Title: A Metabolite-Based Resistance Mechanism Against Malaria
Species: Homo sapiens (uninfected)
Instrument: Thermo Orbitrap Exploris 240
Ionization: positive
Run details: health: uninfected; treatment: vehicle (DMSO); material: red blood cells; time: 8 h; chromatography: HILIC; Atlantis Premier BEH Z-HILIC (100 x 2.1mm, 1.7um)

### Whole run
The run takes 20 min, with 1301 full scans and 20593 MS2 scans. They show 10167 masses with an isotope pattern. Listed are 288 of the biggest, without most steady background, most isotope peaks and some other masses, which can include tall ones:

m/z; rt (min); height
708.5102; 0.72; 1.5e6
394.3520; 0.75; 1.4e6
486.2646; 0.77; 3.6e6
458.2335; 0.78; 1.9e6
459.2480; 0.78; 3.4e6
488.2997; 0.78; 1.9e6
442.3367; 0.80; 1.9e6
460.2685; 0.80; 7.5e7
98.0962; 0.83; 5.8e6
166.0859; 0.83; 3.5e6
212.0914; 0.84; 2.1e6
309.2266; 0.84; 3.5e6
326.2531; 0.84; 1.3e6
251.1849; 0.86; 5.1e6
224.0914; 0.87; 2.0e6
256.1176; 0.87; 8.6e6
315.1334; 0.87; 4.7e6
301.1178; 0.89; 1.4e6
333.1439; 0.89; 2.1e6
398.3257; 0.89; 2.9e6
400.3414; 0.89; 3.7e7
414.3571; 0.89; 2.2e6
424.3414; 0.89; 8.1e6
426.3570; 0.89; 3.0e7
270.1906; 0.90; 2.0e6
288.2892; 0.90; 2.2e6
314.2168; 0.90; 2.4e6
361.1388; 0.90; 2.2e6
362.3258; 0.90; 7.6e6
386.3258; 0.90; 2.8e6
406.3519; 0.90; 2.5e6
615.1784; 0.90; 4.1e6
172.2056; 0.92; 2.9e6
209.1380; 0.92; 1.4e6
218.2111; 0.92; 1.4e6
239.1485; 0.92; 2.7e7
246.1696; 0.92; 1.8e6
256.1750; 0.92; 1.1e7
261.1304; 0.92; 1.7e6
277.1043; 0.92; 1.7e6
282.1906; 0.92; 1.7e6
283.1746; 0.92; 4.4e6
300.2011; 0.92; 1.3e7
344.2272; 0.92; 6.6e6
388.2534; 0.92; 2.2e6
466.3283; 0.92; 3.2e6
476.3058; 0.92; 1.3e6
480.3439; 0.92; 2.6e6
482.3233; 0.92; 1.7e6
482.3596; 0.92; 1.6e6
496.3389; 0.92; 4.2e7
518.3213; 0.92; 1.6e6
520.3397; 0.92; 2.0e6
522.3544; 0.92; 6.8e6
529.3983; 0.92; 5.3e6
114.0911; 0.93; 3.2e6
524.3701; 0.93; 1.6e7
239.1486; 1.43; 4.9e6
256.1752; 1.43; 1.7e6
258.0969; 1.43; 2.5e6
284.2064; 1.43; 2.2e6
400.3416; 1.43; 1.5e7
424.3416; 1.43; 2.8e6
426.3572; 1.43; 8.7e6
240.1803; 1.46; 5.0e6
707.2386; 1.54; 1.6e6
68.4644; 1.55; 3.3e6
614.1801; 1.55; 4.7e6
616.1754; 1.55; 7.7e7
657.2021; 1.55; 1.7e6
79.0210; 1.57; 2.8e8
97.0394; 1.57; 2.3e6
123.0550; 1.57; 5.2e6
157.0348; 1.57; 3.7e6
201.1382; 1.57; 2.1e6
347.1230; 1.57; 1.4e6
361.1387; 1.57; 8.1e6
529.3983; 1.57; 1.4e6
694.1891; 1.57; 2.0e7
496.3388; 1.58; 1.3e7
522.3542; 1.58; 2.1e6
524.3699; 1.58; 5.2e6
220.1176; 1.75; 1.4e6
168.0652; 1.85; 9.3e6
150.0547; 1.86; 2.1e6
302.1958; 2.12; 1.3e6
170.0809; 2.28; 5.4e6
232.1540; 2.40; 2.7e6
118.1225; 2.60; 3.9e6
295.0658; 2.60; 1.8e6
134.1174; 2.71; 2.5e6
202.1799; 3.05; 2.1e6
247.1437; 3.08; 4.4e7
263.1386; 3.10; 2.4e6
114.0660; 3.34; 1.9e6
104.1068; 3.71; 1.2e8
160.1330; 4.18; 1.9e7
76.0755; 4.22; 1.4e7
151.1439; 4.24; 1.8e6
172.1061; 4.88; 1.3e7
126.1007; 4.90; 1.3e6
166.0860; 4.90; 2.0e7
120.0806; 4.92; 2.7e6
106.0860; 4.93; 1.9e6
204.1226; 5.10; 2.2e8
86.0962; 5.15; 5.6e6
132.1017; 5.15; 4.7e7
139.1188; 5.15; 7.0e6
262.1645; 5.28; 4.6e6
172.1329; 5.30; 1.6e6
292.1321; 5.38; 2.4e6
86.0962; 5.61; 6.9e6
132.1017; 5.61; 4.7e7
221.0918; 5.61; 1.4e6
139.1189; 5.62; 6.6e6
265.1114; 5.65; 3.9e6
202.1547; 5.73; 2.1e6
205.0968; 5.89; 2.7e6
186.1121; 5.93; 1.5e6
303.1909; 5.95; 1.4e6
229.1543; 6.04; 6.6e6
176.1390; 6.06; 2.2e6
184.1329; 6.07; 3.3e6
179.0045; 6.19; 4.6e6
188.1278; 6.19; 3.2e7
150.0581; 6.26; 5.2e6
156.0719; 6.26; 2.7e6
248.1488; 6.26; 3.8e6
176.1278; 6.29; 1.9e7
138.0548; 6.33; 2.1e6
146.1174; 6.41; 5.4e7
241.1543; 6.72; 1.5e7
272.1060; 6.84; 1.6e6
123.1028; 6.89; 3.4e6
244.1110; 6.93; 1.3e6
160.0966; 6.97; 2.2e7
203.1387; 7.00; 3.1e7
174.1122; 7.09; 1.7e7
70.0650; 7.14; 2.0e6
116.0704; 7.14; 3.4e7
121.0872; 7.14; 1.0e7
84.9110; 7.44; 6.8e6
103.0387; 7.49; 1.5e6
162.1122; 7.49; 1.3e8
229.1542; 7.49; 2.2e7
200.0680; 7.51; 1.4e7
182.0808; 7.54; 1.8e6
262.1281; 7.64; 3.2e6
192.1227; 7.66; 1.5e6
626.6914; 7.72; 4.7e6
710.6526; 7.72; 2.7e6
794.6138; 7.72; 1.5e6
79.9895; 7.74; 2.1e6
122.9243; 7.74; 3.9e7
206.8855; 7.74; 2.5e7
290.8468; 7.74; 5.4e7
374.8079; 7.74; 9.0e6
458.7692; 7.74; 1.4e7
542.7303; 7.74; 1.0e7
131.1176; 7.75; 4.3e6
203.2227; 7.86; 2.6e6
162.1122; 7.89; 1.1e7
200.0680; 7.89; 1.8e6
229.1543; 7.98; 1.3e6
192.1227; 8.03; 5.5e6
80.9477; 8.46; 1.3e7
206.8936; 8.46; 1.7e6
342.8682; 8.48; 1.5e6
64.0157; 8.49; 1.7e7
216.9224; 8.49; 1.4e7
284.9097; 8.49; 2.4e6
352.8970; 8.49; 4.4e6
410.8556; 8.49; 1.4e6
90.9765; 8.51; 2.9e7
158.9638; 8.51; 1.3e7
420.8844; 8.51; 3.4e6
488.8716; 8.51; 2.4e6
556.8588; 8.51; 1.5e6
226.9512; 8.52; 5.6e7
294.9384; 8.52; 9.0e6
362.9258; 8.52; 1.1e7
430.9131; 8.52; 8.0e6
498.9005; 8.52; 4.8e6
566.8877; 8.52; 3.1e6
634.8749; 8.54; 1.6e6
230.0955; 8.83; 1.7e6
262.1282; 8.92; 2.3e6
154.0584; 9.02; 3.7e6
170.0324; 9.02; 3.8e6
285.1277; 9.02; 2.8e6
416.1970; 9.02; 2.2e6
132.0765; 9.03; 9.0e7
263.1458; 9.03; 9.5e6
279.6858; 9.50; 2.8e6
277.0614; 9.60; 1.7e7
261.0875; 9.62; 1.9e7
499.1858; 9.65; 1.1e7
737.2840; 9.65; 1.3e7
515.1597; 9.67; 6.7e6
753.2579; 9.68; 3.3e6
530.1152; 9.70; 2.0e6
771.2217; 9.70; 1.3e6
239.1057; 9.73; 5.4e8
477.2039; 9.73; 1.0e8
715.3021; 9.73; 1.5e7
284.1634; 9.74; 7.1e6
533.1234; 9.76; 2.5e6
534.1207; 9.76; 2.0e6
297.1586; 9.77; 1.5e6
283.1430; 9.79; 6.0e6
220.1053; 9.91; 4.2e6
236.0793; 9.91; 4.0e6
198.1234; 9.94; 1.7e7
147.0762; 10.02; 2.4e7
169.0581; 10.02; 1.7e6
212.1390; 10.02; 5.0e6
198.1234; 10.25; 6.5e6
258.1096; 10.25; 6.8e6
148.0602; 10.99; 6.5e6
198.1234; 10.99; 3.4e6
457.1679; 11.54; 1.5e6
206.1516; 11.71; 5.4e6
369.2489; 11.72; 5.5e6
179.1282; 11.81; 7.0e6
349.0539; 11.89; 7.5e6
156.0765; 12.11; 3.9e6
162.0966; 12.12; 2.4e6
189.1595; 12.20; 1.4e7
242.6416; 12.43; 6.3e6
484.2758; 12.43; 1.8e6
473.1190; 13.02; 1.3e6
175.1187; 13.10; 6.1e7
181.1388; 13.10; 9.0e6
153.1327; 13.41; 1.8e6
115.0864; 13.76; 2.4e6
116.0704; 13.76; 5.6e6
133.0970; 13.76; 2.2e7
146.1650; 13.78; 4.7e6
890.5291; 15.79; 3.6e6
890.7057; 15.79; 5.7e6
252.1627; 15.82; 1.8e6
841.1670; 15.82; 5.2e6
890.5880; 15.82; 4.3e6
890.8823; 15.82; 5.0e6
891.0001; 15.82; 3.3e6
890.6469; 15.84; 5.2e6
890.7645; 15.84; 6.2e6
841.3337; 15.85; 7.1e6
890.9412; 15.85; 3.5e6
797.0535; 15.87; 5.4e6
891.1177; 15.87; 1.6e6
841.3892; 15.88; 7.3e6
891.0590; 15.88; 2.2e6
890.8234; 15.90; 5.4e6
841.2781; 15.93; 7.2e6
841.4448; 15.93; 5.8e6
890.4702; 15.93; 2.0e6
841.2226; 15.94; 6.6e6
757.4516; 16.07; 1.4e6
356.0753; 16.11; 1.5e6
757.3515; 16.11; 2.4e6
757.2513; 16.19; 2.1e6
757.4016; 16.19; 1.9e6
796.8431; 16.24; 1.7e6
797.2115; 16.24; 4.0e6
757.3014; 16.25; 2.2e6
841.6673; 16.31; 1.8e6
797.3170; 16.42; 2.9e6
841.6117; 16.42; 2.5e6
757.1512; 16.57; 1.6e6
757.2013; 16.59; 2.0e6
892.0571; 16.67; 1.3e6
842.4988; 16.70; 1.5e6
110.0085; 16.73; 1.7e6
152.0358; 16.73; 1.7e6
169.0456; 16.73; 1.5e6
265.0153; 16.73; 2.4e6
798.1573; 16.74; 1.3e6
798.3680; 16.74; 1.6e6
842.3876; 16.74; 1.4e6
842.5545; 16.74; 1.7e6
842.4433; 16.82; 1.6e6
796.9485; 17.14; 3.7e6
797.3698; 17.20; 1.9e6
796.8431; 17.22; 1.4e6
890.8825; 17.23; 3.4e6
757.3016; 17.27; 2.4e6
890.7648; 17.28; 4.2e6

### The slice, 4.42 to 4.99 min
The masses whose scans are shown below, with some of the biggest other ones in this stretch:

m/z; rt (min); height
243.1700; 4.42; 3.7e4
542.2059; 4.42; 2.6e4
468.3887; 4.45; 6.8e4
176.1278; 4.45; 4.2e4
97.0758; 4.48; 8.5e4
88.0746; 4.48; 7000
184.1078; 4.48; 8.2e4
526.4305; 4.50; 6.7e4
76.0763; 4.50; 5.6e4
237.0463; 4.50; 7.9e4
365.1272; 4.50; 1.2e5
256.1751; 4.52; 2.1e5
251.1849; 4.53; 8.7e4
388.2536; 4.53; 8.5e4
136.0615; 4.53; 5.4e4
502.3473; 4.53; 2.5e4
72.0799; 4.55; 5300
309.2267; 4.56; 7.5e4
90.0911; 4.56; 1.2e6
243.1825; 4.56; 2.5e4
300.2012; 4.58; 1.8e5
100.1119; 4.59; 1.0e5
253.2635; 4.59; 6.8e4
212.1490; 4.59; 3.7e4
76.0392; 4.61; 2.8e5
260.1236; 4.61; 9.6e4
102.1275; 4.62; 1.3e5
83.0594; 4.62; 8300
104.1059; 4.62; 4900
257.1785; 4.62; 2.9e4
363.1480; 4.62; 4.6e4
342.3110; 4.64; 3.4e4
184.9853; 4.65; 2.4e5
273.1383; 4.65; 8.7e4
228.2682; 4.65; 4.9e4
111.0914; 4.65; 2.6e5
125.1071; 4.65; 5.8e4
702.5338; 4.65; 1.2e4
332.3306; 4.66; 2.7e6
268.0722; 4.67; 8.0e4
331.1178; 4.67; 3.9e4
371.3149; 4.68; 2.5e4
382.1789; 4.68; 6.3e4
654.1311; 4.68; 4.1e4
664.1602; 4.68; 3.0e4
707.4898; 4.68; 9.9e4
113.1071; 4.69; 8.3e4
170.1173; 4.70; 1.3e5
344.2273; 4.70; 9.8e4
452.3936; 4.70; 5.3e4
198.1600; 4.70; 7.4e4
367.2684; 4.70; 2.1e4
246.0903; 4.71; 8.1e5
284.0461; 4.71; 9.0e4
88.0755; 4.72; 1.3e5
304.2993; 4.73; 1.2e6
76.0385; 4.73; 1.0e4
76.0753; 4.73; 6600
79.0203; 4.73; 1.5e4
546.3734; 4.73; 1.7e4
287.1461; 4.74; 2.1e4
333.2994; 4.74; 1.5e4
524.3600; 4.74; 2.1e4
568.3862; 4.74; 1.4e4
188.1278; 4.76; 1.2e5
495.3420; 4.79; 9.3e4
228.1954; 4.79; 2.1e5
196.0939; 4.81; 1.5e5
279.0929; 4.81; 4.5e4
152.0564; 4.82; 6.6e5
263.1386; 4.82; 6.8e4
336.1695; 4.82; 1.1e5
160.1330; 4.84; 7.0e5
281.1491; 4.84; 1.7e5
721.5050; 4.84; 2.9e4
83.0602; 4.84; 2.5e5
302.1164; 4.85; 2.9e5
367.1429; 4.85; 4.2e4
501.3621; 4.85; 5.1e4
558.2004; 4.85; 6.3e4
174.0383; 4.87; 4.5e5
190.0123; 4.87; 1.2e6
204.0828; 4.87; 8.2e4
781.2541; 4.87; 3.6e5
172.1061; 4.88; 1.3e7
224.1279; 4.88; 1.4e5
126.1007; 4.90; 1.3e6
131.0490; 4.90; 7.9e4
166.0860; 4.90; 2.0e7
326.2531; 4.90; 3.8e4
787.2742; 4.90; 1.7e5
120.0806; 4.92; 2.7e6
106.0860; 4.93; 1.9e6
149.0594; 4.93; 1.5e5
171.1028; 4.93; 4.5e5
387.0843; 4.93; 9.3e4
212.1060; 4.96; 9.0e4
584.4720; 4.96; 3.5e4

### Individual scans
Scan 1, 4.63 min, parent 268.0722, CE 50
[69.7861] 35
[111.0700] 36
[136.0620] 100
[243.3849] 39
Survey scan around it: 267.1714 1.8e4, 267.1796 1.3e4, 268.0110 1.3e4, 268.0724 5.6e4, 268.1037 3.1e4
The ion is C9H15N3NaO3S+. Another ion of the same compound would help confirm this. The spectrum may be mixed.

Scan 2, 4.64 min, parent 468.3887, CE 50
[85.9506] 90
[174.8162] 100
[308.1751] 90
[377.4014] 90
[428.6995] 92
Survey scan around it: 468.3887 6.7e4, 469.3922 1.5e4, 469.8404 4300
Tentative composition C24H54NO7+. A better scan would help confirm this. Some main peaks are unassigned, so the spectrum may be mixed.

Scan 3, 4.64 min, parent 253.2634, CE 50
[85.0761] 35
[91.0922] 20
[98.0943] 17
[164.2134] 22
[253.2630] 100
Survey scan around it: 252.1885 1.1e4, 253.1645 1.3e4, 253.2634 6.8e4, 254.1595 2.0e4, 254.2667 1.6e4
Tentative composition C16H33N2+.

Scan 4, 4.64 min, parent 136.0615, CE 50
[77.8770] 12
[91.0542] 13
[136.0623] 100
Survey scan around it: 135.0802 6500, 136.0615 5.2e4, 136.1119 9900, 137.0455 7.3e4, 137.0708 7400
The ion is C5H6N5+. A better scan would help confirm this.

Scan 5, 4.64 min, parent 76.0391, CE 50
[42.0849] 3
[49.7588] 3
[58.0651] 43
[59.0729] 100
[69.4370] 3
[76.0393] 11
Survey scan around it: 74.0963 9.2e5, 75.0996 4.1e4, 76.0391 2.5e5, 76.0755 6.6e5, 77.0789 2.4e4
The ion is C2H6NO2+. Some main peaks are unassigned, so the spectrum may be mixed. The spectrum may be mixed.

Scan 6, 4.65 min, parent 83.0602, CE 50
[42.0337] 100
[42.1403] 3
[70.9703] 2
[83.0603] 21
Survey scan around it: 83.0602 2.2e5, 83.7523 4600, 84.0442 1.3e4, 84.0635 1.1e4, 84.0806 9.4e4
The ion is C4H7N2+. A better scan would help confirm this. Estimated probability 0.98.
Peaks: 83.0603 precursor | 42.0337 C2H4N+ (loss of C2H3N)

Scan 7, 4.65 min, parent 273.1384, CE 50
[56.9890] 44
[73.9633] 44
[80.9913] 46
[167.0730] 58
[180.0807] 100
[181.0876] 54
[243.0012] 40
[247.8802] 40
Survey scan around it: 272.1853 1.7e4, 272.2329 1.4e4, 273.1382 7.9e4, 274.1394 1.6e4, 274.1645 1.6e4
Tentative composition C19H17N2+. A better scan would help confirm this. Some main peaks are unassigned, so the spectrum may be mixed.

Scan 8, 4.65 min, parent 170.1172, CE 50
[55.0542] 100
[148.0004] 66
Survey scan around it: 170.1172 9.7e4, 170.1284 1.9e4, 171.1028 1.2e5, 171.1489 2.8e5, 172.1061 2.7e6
The ion is C9H16NO2+. A better scan would help confirm this. Estimated probability 0.98.
Peaks: 55.0542 C4H7+

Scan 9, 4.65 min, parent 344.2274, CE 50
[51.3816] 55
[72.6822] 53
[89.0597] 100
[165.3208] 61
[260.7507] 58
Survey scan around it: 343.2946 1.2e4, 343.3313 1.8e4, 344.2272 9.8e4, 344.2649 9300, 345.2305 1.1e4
Tentative composition C14H34NO8+. A better scan would help confirm this. Some main peaks are unassigned, so the spectrum may be mixed.

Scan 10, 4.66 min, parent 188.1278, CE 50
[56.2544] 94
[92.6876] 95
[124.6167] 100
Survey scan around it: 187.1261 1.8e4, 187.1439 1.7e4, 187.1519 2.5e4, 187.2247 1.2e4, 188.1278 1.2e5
The ion is C9H18NO3+. A better scan would help confirm this. Some main peaks are unassigned, so the spectrum may be mixed.

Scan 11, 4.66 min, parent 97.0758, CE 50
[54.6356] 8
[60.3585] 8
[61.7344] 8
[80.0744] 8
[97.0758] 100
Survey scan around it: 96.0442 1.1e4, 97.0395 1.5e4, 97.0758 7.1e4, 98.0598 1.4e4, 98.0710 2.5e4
The ion is C5H9N2+. A better scan would help confirm this.

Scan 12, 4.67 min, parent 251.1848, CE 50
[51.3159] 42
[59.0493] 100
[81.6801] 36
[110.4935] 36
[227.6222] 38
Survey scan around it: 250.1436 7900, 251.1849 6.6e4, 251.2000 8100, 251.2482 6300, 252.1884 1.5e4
The ion is C12H27O5+. A better scan would help confirm this. Some main peaks are unassigned, so the spectrum may be mixed.

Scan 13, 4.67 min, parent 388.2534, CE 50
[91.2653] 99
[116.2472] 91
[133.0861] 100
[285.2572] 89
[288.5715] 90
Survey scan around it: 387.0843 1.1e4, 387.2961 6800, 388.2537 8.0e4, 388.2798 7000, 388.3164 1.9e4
Tentative composition C16H38NO9+. A better scan would help confirm this. Some main peaks are unassigned, so the spectrum may be mixed.

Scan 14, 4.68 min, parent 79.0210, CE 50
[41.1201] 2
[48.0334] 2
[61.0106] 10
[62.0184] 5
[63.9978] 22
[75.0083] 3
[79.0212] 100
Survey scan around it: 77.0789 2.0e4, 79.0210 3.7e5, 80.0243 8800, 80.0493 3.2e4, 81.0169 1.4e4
[M+H]+ of C2H6OS, probably Dimethyl sulfoxide, C[S+](C)[O-]. Estimated probability 0.89.
Ranked candidates for C2H6OS [M+H]+: Dimethyl sulfoxide, C[S+](C)[O-] (0.89) | not listed (0.11)
Peaks: 79.0212 precursor | 61.0106 C2H5S+ (loss of H2O)

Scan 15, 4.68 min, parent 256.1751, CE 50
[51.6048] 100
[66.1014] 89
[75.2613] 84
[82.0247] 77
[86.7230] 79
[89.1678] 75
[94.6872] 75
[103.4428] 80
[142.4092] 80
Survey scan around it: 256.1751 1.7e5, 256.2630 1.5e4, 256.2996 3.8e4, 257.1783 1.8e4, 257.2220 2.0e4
The ion is C10H26NO6+. Another ion of the same compound would help confirm this. Some main peaks are unassigned, so the spectrum may be mixed.

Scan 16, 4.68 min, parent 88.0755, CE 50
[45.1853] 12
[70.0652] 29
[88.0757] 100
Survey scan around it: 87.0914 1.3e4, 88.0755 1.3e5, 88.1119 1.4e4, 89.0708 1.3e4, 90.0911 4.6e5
Likely formula C4H9NO ([M+H]+, ion C4H10NO+). A better scan would help confirm this. Estimated probability 0.82.
Ranked candidates for C4H9NO [M+H]+: Dimethylacetamide, CC(=O)N(C)C (0.22) | 3-aminobutan-2-one, CC(=O)C(C)N (0.06) | pyrrolidin-3-ol, OC1CCNC1 (0.03) | 2-(1-Aziridinyl)ethanol, OCCN1CC1 (0.03) | not listed (0.66)
Peaks: 88.0757 precursor | 70.0652 C4H8N+ (loss of H2O)

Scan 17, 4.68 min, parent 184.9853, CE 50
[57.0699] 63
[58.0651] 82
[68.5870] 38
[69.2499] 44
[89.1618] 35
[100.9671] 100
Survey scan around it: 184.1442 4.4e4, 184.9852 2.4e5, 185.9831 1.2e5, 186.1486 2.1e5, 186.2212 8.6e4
Likely inorganic or metal-containing ion. A better scan would help confirm this. Estimated probability 0.78.

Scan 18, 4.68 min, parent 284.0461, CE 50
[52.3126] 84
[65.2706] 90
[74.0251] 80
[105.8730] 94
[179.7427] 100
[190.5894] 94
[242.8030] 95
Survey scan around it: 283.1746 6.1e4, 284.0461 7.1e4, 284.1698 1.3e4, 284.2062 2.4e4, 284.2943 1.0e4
Appears at about the same time as scan 1, and the two masses fit one molecule, C9H15N3O3S, as [M+Na]+ there and [M+K]+ here. The ion is then C9H15KN3O3S+.

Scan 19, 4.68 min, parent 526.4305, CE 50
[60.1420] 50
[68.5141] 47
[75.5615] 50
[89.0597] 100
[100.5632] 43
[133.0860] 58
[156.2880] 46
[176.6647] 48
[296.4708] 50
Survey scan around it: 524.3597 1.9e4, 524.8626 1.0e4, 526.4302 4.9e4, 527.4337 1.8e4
Tentative composition C27H60NO8+. A better scan would help confirm this. Some main peaks are unassigned, so the spectrum may be mixed.

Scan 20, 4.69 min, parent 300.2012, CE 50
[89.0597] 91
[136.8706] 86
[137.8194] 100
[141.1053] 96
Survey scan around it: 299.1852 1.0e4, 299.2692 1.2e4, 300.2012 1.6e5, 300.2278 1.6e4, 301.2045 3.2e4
Tentative composition C12H30NO7+. A better scan would help confirm this. Some main peaks are unassigned, so the spectrum may be mixed.

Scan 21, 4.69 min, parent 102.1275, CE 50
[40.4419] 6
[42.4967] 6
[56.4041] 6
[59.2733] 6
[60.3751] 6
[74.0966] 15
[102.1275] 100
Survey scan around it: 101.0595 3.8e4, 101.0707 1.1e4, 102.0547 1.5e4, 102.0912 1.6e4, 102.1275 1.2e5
The ion is C6H16N+. A better scan would help confirm this.

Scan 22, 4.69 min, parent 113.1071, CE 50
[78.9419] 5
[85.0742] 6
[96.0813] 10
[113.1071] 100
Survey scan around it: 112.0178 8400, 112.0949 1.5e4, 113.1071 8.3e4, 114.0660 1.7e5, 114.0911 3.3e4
Likely formula C6H12N2 ([M+H]+, ion C6H13N2+).

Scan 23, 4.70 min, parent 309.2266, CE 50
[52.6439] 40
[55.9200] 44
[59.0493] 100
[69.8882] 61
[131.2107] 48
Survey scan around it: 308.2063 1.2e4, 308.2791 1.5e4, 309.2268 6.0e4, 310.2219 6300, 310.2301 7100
Tentative composition C15H33O6+. Some main peaks are unassigned, so the spectrum may be mixed.

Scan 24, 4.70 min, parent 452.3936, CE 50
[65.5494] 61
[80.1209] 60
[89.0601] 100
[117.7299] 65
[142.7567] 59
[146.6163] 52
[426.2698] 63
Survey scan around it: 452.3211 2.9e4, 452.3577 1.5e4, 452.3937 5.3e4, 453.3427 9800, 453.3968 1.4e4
Tentative composition C24H54NO6+. A better scan would help confirm this. Some main peaks are unassigned, so the spectrum may be mixed.

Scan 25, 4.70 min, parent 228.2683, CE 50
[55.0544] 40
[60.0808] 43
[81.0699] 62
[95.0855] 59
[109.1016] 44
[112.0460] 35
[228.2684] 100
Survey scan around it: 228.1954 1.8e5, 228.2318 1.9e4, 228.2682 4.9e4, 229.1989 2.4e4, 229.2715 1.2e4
The ion is C15H34N+. The spectrum may be mixed.

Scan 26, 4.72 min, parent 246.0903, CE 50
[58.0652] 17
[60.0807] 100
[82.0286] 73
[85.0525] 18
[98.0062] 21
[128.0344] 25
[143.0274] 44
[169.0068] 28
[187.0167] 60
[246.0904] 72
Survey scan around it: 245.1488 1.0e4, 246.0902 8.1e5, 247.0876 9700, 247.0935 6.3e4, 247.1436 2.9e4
Appears at about the same time as scan 1, and the two masses fit one molecule, C9H15N3O3S, as [M+Na]+ there and [M+H]+ here. That would make the ion C9H16N3O3S+.
Ranked candidates for C9H15N3O3S [M+H]+: C[N+](C)(C)C(CC1NC(=S)NC1=O)C(=O)[O-] (in silico) (0.08) | C[N+](C)(C)C(C(=O)[O-])C(O)c1c[nH]c(=S)[nH]1 (0.06) | not listed (0.86)
Peaks: 246.0904 precursor | 187.0167 C6H7N2O3S+ (loss of C3H9N) | 169.0068 C6H5N2O2S+ | 143.0274 C5H7N2OS+ | 128.0344 C5H6NO3+ | 98.0062 C4H4NS+ | 82.0286 C4H4NO+ | 60.0807 C3H10N+ | 58.0652 C3H8N+

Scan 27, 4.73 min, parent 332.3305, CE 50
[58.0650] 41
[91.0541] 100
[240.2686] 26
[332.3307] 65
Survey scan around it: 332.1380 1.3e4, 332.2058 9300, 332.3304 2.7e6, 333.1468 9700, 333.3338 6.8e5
Benzyl-dimethyl-tetradecylammonium, CCCCCCCCCCCCCC[N+](C)(C)Cc1ccccc1 or a close isomer (C23H42N, [M]+). Estimated probability 0.97. Likely class: Benzene and substituted derivatives.
Peaks: 332.3307 precursor | 240.2686 C16H34N+ (loss of C7H8) | 91.0541 C7H7+ | 58.0650 C3H8N+

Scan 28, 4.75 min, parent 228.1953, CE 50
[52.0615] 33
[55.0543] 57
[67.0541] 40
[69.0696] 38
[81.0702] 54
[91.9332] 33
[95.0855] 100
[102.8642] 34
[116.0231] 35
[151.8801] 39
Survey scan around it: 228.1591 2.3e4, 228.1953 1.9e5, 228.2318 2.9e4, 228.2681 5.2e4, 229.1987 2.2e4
The ion is C13H26NO2+. Estimated probability 1.00.
Ranked candidates for C13H22O2 [M+NH4]+: 1,5-Dimethyl-1-vinylhex-4-enyl propionate, C=CC(C)(CCC=C(C)C)OC(=O)CC (0.18) | Neryl propionate, CCC(=O)OCC=C(C)CCC=C(C)C (0.04) | not listed (0.78)
Peaks: 95.0855 C7H11+ | 81.0702 C6H9+ | 69.0696 C5H9+ | 67.0541 C5H7+ | 55.0543 C4H7+

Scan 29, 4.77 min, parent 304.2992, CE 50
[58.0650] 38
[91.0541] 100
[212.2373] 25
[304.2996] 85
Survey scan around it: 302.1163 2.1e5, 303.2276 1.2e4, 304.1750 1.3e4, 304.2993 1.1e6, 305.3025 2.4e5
The ion is C21H38N+. Estimated probability 1.00. Likely class: Benzene and substituted derivatives.
Peaks: 304.2996 precursor | 212.2373 C14H30N+ (loss of C7H8) | 91.0541 C7H7+ | 58.0650 C3H8N+

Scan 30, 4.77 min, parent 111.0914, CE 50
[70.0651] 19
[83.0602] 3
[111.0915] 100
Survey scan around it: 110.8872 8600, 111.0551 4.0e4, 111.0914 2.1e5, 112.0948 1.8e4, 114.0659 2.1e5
The ion is C6H11N2+. Estimated probability 1.00.
Peaks: 111.0915 precursor | 83.0602 C4H7N2+ (loss of C2H4) | 70.0651 C4H8N+ (loss of C2H3N)

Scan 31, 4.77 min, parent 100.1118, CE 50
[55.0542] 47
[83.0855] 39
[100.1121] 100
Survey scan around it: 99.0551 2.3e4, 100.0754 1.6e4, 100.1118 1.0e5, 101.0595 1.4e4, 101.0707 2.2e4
The ion is C6H14N+. Estimated probability 1.00.
Peaks: 100.1121 precursor | 83.0855 C6H11+ (loss of NH3) | 55.0542 C4H7+ (loss of C2H7N)

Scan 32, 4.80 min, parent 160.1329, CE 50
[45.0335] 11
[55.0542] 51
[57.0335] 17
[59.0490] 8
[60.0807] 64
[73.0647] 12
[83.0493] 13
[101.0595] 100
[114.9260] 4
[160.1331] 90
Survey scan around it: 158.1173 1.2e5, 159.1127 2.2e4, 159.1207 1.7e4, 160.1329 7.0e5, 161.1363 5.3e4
The ion is C8H18NO2+. Estimated probability 1.00.
Peaks: 160.1331 precursor | 101.0595 C5H9O2+ (loss of C3H9N) | 83.0493 C5H7O+ | 73.0647 C4H9O+ (loss of C4H9NO) | 60.0807 C3H10N+ | 59.0490 C3H7O+ | 57.0335 C3H5O+ | 55.0542 C4H7+ | 45.0335 C2H5O+

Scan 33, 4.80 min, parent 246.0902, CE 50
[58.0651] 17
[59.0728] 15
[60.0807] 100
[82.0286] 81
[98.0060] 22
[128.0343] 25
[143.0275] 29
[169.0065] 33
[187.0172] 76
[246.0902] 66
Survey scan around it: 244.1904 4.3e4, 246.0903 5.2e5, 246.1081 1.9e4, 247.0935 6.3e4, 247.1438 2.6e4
Comes out with scan 1, and together they fit one molecule, C9H15N3O3S, as [M+Na]+ there and [M+H]+ here. That would make the ion C9H16N3O3S+.
Ranked candidates for C9H15N3O3S [M+H]+: C[N+](C)(C)C(CC1NC(=S)NC1=O)C(=O)[O-] (in silico) (0.08) | C[N+](C)(C)C(C(=O)[O-])C(O)c1c[nH]c(=S)[nH]1 (0.06) | not listed (0.86)
Peaks: 246.0902 precursor | 187.0172 C6H7N2O3S+ (loss of C3H9N) | 169.0065 C6H5N2O2S+ | 143.0275 C5H7N2OS+ | 128.0343 C5H6NO3+ | 98.0060 C4H4NS+ | 82.0286 C4H4NO+ | 60.0807 C3H10N+ | 58.0651 C3H8N+

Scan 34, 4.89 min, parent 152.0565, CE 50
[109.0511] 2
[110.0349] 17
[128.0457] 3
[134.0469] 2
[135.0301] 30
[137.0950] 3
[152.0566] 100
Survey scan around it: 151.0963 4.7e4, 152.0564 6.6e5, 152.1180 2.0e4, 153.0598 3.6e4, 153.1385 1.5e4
C5H5N5O, seen as [M+H]+. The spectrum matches guanine, Nc1nc(O)c2[nH]cnc2n1 (MSI level 2). Class: Organoheterocyclic compounds > Imidazopyrimidines.
Peaks: 152.0566 precursor | 135.0301 C5H3N4O+ (loss of NH3) | 134.0469 C5H4N5+ (loss of H2O) | 110.0349 C4H4N3O+ (loss of CH2N2) | 109.0511 C4H5N4+ (loss of HNCO)

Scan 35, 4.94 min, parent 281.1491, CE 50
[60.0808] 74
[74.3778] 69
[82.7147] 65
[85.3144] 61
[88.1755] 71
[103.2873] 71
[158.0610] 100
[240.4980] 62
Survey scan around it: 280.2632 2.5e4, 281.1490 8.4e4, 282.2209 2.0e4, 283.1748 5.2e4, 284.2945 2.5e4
Tentative composition C14H21N2O4+. Another ion of the same compound would help confirm this. Some main peaks are unassigned, so the spectrum may be mixed.

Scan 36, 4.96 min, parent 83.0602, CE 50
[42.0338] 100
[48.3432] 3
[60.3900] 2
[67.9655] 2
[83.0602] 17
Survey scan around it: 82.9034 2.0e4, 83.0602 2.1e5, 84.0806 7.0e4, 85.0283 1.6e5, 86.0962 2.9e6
The ion is C4H7N2+. A better scan would help confirm this. Estimated probability 0.98.
Peaks: 83.0602 precursor | 42.0338 C2H4N+ (loss of C2H3N)

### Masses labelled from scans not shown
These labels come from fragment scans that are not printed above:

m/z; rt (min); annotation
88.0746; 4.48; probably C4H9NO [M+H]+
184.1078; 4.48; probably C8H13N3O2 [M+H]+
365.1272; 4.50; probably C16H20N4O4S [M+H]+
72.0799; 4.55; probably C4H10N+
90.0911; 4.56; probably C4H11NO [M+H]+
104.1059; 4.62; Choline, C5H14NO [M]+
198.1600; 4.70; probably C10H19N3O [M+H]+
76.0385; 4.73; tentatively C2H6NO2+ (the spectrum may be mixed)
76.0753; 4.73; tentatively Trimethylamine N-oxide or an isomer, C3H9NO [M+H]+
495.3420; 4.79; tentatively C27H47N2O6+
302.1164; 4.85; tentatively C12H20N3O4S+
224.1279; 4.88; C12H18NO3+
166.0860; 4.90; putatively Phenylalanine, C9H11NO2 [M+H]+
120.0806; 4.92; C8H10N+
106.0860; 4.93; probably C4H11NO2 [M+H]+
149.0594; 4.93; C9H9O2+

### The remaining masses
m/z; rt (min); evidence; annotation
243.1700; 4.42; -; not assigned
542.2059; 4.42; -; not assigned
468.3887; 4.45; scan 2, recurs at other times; tentatively C24H54NO7+ (the spectrum may be mixed) (perhaps background, or a peak's tail)
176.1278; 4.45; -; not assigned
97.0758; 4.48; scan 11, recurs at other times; probably C5H9N2+ (perhaps background, or a peak's tail)
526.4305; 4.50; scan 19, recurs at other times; tentatively C27H60NO8+ (the spectrum may be mixed) (perhaps background, or a peak's tail)
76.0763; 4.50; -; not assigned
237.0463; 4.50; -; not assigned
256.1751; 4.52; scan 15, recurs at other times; probably C10H26NO6+ (the spectrum may be mixed) (perhaps background, or a peak's tail)
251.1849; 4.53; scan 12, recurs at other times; probably C12H27O5+ (the spectrum may be mixed) (perhaps background, or a peak's tail)
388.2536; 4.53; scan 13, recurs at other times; tentatively C16H38NO9+ (the spectrum may be mixed) (perhaps background, or a peak's tail)
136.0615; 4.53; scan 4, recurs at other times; probably C5H6N5+ (perhaps background, or a peak's tail)
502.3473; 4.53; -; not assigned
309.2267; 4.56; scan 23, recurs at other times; tentatively C15H33O6+ (the spectrum may be mixed) (perhaps background, or a peak's tail)
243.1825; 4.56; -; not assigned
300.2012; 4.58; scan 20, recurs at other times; tentatively C12H30NO7+ (the spectrum may be mixed) (perhaps background, or a peak's tail)
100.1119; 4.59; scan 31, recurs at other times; C6H14N+ (perhaps background, or a peak's tail)
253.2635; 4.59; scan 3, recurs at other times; tentatively C16H33N2+ (perhaps background, or a peak's tail)
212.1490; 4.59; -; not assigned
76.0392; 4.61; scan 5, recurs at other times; probably C2H6NO2+ (the spectrum may be mixed) (perhaps background, or a peak's tail)
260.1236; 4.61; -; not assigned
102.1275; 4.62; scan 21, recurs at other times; probably C6H16N+ (perhaps background, or a peak's tail)
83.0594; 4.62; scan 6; probably C4H7N2+
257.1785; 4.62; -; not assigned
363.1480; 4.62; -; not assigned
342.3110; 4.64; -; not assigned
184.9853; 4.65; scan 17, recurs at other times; probably an inorganic or metal-containing ion (perhaps background, or a peak's tail)
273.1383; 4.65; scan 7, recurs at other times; tentatively C19H17N2+ (the spectrum may be mixed) (perhaps background, or a peak's tail)
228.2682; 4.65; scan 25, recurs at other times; probably C15H34N+ (the spectrum may be mixed) (perhaps background, or a peak's tail)
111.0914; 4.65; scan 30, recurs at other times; C6H11N2+ (perhaps background, or a peak's tail)
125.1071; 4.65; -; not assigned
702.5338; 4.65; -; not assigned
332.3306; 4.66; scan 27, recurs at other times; Benzyl-dimethyl-tetradecylammonium or an isomer, C23H42N [M]+, usually a lab contaminant (perhaps background, or a peak's tail)
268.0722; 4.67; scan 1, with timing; probably [M+Na]+ of the molecule that gives 246.0903 (C9H15N3O3S)
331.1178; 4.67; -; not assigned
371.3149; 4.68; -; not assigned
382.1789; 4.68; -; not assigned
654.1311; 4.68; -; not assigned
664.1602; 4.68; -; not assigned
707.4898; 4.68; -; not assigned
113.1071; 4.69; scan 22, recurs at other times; probably C6H12N2 [M+H]+ (perhaps background, or a peak's tail)
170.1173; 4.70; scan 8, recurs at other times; probably C9H16NO2+ (perhaps background, or a peak's tail)
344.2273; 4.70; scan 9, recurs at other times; tentatively C14H34NO8+ (the spectrum may be mixed) (perhaps background, or a peak's tail)
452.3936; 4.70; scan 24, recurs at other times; tentatively C24H54NO6+ (the spectrum may be mixed) (perhaps background, or a peak's tail)
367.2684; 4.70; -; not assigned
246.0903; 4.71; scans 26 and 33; C9H16N3O3S+, which with 268.0722 and 284.0461 fits [M+H]+ of C9H15N3O3S
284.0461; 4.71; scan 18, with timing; probably [M+K]+ of the molecule that gives 246.0903 (C9H15N3O3S)
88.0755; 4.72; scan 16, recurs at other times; probably C4H9NO [M+H]+ (perhaps background, or a peak's tail)
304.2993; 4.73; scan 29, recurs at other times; C21H38N+ (perhaps background, or a peak's tail)
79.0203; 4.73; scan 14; likely Dimethyl sulfoxide, C2H6OS [M+H]+, usually a lab contaminant
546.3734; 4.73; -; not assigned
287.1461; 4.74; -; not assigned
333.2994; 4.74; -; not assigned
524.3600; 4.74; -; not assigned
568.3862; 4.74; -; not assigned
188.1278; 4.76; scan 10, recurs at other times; probably C9H18NO3+ (the spectrum may be mixed) (perhaps background, or a peak's tail)
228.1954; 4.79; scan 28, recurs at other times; C13H26NO2+ (perhaps background, or a peak's tail)
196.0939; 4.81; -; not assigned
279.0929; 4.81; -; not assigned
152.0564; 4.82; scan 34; putatively guanine, C5H5N5O [M+H]+
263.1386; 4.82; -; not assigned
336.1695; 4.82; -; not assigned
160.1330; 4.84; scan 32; C8H18NO2+
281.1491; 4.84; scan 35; tentatively C14H21N2O4+ (the spectrum may be mixed)
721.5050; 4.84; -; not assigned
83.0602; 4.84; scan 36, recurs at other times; probably C4H7N2+ (perhaps background, or a peak's tail)
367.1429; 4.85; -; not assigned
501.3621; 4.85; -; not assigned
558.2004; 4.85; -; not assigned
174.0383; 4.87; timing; probably [M+Na]+ of the molecule that gives 152.0564 (putatively guanine)
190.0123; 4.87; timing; probably [M+K]+ of the molecule that gives 152.0564 (putatively guanine)
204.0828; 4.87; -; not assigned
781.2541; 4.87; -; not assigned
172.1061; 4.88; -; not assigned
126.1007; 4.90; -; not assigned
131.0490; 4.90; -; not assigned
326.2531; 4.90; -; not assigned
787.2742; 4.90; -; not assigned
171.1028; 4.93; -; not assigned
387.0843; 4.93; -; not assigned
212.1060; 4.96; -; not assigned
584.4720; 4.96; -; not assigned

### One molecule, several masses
- At 4.71 min, 3 masses probably come from one molecule, C9H15N3O3S: 246.0903 [M+H]+, 268.0722 [M+Na]+ and 284.0461 [M+K]+.
- At 4.82 min, 3 masses probably come from one molecule, putatively guanine (C5H5N5O): 152.0564 [M+H]+, 174.0383 [M+Na]+ and 190.0123 [M+K]+.